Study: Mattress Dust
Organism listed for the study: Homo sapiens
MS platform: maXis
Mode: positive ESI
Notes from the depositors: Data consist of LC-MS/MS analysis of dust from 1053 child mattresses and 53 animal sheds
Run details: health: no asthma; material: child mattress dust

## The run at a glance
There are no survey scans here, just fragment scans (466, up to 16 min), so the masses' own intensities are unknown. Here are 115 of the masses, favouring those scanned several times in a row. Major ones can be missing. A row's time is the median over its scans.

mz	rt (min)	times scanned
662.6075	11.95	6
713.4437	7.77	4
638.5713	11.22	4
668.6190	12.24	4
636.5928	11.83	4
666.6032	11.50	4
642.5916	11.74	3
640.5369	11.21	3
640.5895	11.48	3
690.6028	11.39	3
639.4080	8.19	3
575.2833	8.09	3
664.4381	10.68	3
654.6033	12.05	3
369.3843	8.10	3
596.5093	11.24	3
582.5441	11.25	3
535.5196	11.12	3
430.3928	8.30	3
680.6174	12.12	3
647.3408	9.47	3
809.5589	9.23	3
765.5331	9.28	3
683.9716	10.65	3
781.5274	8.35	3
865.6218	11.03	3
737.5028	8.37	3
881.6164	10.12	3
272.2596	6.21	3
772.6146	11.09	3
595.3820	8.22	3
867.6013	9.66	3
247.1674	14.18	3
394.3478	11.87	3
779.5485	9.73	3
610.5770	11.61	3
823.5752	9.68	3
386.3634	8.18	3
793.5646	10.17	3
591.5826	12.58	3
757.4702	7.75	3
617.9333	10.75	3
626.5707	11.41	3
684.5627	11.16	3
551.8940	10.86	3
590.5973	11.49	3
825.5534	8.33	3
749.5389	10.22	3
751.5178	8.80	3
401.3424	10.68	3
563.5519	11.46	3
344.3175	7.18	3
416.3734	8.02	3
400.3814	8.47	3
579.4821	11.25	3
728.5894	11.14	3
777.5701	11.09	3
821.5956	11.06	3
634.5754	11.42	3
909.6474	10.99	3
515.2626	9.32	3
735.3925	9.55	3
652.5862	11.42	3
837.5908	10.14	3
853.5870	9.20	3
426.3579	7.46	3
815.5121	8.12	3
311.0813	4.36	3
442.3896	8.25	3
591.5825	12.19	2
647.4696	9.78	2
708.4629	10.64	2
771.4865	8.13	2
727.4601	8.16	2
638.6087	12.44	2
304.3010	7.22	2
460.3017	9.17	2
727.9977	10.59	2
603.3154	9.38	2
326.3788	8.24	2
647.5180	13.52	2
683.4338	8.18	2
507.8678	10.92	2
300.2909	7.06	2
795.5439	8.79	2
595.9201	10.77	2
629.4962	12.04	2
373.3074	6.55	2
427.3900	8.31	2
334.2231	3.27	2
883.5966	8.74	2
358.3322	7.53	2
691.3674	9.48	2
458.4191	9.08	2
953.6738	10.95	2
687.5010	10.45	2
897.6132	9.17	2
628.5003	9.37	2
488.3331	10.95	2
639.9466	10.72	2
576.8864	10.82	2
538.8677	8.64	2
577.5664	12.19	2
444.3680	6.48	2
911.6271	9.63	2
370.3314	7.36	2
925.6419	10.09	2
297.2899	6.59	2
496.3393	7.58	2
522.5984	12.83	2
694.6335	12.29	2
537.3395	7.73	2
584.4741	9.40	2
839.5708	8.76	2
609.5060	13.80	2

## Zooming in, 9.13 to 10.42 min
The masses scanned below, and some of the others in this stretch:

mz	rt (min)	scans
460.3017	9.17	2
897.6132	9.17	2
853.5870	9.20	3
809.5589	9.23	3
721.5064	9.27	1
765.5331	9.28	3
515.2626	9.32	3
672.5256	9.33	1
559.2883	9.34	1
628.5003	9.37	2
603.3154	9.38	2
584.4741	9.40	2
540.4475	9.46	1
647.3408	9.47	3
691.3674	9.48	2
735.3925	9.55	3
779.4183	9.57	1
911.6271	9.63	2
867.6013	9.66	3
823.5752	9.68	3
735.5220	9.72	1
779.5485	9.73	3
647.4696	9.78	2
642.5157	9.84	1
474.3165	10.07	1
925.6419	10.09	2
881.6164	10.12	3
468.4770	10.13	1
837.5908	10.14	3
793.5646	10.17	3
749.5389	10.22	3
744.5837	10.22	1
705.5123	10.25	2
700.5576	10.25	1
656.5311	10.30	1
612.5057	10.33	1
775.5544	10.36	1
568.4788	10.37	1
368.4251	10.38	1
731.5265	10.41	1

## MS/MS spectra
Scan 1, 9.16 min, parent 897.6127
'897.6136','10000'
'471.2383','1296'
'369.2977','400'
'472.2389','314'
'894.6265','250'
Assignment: Ion formula probably C44H90NaO16+. Another ion of the same compound would help confirm this.

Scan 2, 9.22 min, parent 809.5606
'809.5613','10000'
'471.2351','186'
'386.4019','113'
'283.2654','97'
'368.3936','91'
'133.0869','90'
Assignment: The ion is C40H82NaO14+. Another ion of the same compound would help confirm this.

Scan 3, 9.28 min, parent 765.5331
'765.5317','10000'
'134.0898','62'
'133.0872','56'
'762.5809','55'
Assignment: The ion is C38H78NaO13+. Another ion of the same compound would help confirm this.

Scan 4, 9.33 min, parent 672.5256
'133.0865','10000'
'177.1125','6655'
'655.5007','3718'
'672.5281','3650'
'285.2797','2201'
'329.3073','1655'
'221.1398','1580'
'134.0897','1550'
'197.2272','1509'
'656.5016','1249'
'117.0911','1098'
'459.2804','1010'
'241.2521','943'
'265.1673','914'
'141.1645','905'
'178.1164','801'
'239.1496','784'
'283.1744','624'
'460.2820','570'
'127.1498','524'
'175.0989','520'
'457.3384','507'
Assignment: [M+NH4]+ of C34H70O11; a weak lead is CCCCCCCCCCCCCCOCCOCCOCCOCCOCCOCCOCCOCCOCCOCCO or something close to it. (p = 0.52). Likely class: Organooxygen compounds.
Fragment ions:
672.5281: C34H74NO11+ precursor
655.5007: C34H71O11+
459.2804: C20H43O11+
285.2797: C18H37O2+
283.1744: C12H27O7+
241.2521: C16H33O+
239.1496: C10H23O6+
221.1398: C10H21O5+
197.2272: C14H29+
177.1125: C8H17O4+
141.1645: C10H21+
127.1498: C9H19+
117.0911: C6H13O2+

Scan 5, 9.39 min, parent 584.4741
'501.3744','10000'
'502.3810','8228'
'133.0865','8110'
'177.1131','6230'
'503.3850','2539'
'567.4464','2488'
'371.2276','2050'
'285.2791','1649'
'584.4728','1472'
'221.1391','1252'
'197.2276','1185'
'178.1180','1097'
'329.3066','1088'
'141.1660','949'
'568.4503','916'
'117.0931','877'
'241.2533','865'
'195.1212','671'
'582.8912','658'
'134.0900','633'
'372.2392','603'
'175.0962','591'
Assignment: The ion is C30H66NO9+. (p = 0.95). Likely class: Organooxygen compounds.
Fragment ions:
584.4728: C30H66NO9+ precursor
567.4464: C30H63O9+
371.2276: C16H35O9+
285.2791: C18H37O2+
241.2533: C16H33O+
221.1391: C10H21O5+
197.2276: C14H29+
195.1212: C8H19O5+
177.1131: C8H17O4+
175.0962: C8H15O4+

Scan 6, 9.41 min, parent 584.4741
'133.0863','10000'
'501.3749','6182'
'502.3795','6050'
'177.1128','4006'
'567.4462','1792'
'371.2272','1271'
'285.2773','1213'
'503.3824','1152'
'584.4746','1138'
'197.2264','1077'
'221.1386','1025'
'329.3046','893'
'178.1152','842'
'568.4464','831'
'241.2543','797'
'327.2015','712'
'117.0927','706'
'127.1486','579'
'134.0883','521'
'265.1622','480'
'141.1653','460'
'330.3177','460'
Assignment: [M+NH4]+ of C30H62O9; a weak lead is CCCCCCCCCCCCCCOCCOCCOCCOCCOCCOCCOCCOCCO or something close to it. (p = 0.51). Likely class: Organooxygen compounds.
Structure candidates for C30H62O9 [M+NH4]+, most likely first:
CCCCCCCCCCCCCCOCCOCCOCCOCCOCCOCCOCCOCCO 0.41
other 0.59
Fragment ions:
584.4746: C30H66NO9+ precursor
568.4464: C29H62NO9+
567.4462: C30H63O9+
371.2272: C16H35O9+
327.2015: C14H31O8+
285.2773: C18H37O2+
265.1622: C12H25O6+
241.2543: C16H33O+
221.1386: C10H21O5+
197.2264: C14H29+
177.1128: C8H17O4+
141.1653: C10H21+
127.1486: C9H19+
117.0927: C6H13O2+

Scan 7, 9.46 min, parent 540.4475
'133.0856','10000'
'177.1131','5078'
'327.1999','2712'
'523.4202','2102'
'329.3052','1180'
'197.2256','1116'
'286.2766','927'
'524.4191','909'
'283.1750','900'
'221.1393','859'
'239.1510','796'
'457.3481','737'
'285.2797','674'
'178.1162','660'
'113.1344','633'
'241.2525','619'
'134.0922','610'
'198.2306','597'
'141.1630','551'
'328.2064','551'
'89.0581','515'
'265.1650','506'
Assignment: Ion C28H62NO8+, likely [M+NH4]+ of C28H58O8; structure open. This scan alone may not settle the call. (p = 0.82).
Structure candidates for C28H58O8 [M+NH4]+, most likely first:
CCCCCCCCCCCCCCOCCOCCOCCOCCOCCOCCOCCO 0.39
other 0.61
Fragment ions:
524.4191: C27H58NO8+
523.4202: C28H59O8+
327.1999: C14H31O8+
286.2766: C17H36NO2+
285.2797: C18H37O2+
283.1750: C12H27O7+
265.1650: C12H25O6+
241.2525: C16H33O+
197.2256: C14H29+
141.1630: C10H21+

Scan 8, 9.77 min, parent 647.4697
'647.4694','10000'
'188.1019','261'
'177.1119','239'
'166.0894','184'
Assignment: Ion formula probably C33H68NaO10+. This scan alone may not settle the call.

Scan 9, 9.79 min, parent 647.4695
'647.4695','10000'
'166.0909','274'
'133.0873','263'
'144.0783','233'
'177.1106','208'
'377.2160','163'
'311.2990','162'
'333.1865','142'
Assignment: Ion C33H68NaO10+, likely [M+Na]+ of C33H68O10; structure open. (p = 0.75).
Structure candidates for C33H68O10 [M+Na]+, most likely first:
CCCCCCCCCCCCCCCOCCOCCOCCOCCOCCOCCOCCOCCOCCO 0.39
CCCCCCCCCCCCCOCCOCCOCCOCCOCCOCCOCCOCCOCCOCC 0.12
CCCCCCCCCCCCOCC(C)OCC(C)OCC(C)OCCOCCOCCOCCOCCOCCO 0.05
other 0.44
Fragment ions:
647.4695: C33H68NaO10+ precursor
377.2160: C16H34NaO8+
177.1106: C8H17O4+

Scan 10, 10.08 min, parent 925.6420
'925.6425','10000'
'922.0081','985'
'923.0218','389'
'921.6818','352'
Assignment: Ion formula probably C46H94NaO16+. Another ion of the same compound would help confirm this.

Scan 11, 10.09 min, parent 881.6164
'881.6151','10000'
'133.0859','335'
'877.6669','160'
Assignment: [M+Na]+ of C44H90O15; a weak lead is CCCCCCCCCCCCCCCCOCCOCCOCCOCCOCCOCCOCCOCCOCCOCCOCCOCCOCCOCCO or something close to it. Another ion of the same compound would help confirm this. (p = 0.51)

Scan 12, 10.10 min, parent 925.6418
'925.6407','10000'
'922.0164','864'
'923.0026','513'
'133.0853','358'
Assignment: Ion formula probably C46H94NaO16+. Another ion of the same compound would help confirm this.

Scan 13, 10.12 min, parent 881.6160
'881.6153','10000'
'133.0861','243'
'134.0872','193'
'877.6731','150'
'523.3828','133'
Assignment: [M+Na]+ of C44H90O15; a weak lead is CCCCCCCCCCCCCCCCOCCOCCOCCOCCOCCOCCOCCOCCOCCOCCOCCOCCOCCOCCO or something close to it. Another ion of the same compound would help confirm this. (p = 0.50).
Fragment ions:
881.6153: C44H90NaO15+ precursor
523.3828: C27H55O9+

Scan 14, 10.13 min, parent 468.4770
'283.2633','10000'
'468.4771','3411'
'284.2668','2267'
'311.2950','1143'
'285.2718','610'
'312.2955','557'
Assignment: Ion C30H62NO2+, likely [M]+ of C30H62NO2; structure open. (p = 0.83). Likely class: Fatty Acyls.
Structure candidates for C30H62NO2 [M]+, most likely first:
CCCCCCCCCCCCCCCC(=O)OCC[N+](C)(C)CCCCCCCCCC (in silico) 0.12
tributyl(2-hexadecanoyloxyethyl)azanium, CCCCCCCCCCCCCCCC(=O)OCC[N+](CCCC)(CCCC)CCCC 0.11
other 0.77
Fragment ions:
468.4771: C30H62NO2+ precursor
311.2950: C20H39O2+
283.2633: C18H35O2+

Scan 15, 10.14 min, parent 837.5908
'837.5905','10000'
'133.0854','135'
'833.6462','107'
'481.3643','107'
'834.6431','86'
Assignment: Ion formula probably C42H86NaO14+. Another ion of the same compound would help confirm this.

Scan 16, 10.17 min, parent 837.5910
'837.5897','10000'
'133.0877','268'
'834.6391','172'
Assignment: Ion C42H86NaO14+, likely [M+Na]+ of C42H86O14; structure open. Another ion of the same compound would help confirm this. (p = 0.76)

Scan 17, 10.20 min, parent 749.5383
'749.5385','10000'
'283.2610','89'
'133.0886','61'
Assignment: [M+Na]+ of C38H78O12; a weak lead is CCCCCCCCCCCCCCCCOCCOCCOCCOCCOCCOCCOCCOCCOCCOCCOCCO or something close to it. Another ion of the same compound would help confirm this. (p = 0.51).
Fragment ions:
749.5385: C38H78NaO12+ precursor
283.2610: C18H35O2+

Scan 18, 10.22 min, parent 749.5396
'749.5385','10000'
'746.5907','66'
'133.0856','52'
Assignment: The ion is C38H78NaO12+. Another ion of the same compound would help confirm this.

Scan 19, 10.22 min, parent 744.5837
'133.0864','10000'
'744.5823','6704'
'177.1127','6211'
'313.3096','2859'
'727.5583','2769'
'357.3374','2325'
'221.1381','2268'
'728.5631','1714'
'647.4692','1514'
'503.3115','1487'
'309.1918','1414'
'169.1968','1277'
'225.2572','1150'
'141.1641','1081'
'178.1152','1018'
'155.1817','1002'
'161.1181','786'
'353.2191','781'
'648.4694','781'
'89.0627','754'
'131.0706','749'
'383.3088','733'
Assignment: Appears at about the same time as scan 17, and together they fit one molecule, C38H78O12, as [M+Na]+ there and [M+NH4]+ here. So this ion is probably C38H82NO12+.
Structure candidates for C38H78O12 [M+NH4]+, most likely first:
CCCCCCCCCCCCCCCCOCCOCCOCCOCCOCCOCCOCCOCCOCCOCCOCCO 0.43
other 0.57
Fragment ions:
744.5823: C38H82NO12+ precursor
727.5583: C38H79O12+
503.3115: C22H47O12+
357.3374: C22H45O3+
353.2191: C16H33O8+
313.3096: C20H41O2+
309.1918: C14H29O7+
225.2572: C16H33+
221.1381: C10H21O5+
177.1127: C8H17O4+
169.1968: C12H25+
161.1181: C8H17O3+
141.1641: C10H21+
131.0706: C6H11O3+

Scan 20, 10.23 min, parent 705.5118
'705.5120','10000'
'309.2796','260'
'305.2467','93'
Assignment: [M+Na]+ of C36H74O11; a weak lead is CCCCCCCCCCCCCCCCOCCOCCOCCOCCOCCOCCOCCOCCOCCOCCO or something close to it. Another ion of the same compound would help confirm this. (p = 0.51)

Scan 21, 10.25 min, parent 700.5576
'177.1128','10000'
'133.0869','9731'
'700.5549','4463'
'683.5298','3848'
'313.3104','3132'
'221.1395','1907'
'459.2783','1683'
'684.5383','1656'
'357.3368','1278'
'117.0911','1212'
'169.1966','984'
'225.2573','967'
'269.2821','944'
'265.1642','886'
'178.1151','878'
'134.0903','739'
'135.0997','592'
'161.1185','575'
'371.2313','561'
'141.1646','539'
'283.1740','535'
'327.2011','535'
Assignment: Appears at about the same time as scan 20, and together they fit one molecule, C36H74O11, as [M+Na]+ there and [M+NH4]+ here. [M+NH4]+ of C36H74O11; a weak lead is CCCCCCCCCCCCCCCCOCCOCCOCCOCCOCCOCCOCCOCCOCCOCCO or something close to it. This scan alone may not settle the call. (p = 0.51).
Structure candidates for C36H74O11 [M+NH4]+, most likely first:
CCCCCCCCCCCCCCCCOCCOCCOCCOCCOCCOCCOCCOCCOCCOCCO 0.35
other 0.65
Fragment ions:
700.5549: C36H78NO11+ precursor
683.5298: C36H75O11+
459.2783: C20H43O11+
357.3368: C22H45O3+
327.2011: C14H31O8+
313.3104: C20H41O2+
283.1740: C12H27O7+
269.2821: C18H37O+
265.1642: C12H25O6+
225.2573: C16H33+
221.1395: C10H21O5+
177.1128: C8H17O4+
169.1966: C12H25+
161.1185: C8H17O3+
141.1646: C10H21+
135.0997: C6H15O3+
117.0911: C6H13O2+

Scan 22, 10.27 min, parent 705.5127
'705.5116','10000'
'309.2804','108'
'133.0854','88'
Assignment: [M+Na]+ of C36H74O11; a weak lead is CCCCCCCCCCCCCCCCOCCOCCOCCOCCOCCOCCOCCOCCOCCOCCO or something close to it. Another ion of the same compound would help confirm this. (p = 0.51).
Fragment ions:
705.5116: C36H74NaO11+ precursor
309.2804: C20H37O2+

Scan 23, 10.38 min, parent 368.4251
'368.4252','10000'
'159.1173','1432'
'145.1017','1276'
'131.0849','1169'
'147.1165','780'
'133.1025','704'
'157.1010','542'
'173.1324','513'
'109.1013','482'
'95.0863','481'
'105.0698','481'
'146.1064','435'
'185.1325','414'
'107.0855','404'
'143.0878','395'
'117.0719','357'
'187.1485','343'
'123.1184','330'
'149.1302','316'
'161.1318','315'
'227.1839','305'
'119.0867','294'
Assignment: Small ions: 123.1184 C9H15+, 95.0863 C7H11+. Ranked ion formulas (unconfirmed): C25H54N+ 0.55.

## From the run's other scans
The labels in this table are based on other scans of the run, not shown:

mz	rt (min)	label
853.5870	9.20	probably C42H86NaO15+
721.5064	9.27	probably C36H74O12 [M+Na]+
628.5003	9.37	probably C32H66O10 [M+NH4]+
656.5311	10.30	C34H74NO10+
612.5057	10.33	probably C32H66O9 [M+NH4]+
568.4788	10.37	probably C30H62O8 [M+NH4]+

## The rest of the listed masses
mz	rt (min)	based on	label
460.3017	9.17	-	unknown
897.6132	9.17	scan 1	tentatively C44H90NaO16+
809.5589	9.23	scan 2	probably C40H82NaO14+
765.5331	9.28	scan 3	probably C38H78NaO13+
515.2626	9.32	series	likely an ethoxylated polymer, in a series 44.026 Da apart in neutral mass
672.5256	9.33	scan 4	tentatively CCCCCCCCCCCCCCOCCOCCOCCOCCOCCOCCOCCOCCOCCOCCO or an isomer, C34H70O11 [M+NH4]+, usually a lab contaminant
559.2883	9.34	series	likely an ethoxylated polymer, in a series 44.026 Da apart in neutral mass
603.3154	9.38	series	likely an ethoxylated polymer, in a series 44.026 Da apart in neutral mass
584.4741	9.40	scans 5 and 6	tentatively CCCCCCCCCCCCCCOCCOCCOCCOCCOCCOCCOCCOCCO or an isomer, C30H62O9 [M+NH4]+, usually a lab contaminant
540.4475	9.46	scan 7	probably C28H58O8 [M+NH4]+
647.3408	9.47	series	likely an ethoxylated polymer, in a series 44.026 Da apart in neutral mass
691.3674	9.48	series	likely an ethoxylated polymer, in a series 44.026 Da apart in neutral mass
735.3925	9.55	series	likely an ethoxylated polymer, in a series 44.026 Da apart in neutral mass
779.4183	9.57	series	likely an ethoxylated polymer, in a series 44.026 Da apart in neutral mass
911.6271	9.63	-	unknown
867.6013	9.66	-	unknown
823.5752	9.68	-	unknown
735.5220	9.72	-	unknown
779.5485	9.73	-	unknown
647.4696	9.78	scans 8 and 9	probably C33H68O10 [M+Na]+
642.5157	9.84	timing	probably [M+NH4]+ of the molecule that gives 647.4696 (C33H68O10)
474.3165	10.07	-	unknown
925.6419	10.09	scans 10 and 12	tentatively C46H94NaO16+
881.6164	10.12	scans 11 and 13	tentatively CCCCCCCCCCCCCCCCOCCOCCOCCOCCOCCOCCOCCOCCOCCOCCOCCOCCOCCOCCO or an isomer, C44H90O15 [M+Na]+, usually a lab contaminant
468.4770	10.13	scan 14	probably C30H62NO2 [M]+
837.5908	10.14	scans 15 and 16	probably C42H86O14 [M+Na]+
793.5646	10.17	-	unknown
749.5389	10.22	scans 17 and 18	tentatively CCCCCCCCCCCCCCCCOCCOCCOCCOCCOCCOCCOCCOCCOCCOCCOCCO or an isomer, C38H78O12 [M+Na]+, usually a lab contaminant
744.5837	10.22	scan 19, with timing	probably [M+NH4]+ of the molecule that gives 749.5389 (C38H78O12), usually a lab contaminant
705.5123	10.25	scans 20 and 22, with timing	probably [M+Na]+ of the molecule that gives 700.5576 (C36H74O11), usually a lab contaminant
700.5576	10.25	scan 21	tentatively CCCCCCCCCCCCCCCCOCCOCCOCCOCCOCCOCCOCCOCCOCCOCCO or an isomer, C36H74O11 [M+NH4]+, usually a lab contaminant
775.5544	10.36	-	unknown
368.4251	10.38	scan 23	unknown
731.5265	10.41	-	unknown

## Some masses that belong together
- At 9.78 min, 2 masses probably come from one molecule, C33H68O10: 647.4696 [M+Na]+ and 642.5157 [M+NH4]+.
- At 10.22 min, 2 masses probably come from one molecule, tentatively CCCCCCCCCCCCCCCCOCCOCCOCCOCCOCCOCCOCCOCCOCCOCCOCCO or an isomer (C38H78O12), usually a lab contaminant: 749.5389 [M+Na]+ and 744.5837 [M+NH4]+.
- At 10.25 min, 2 masses probably come from one molecule, tentatively CCCCCCCCCCCCCCCCOCCOCCOCCOCCOCCOCCOCCOCCOCCOCCO or an isomer (C36H74O11), usually a lab contaminant: 700.5576 [M+NH4]+ and 705.5123 [M+Na]+.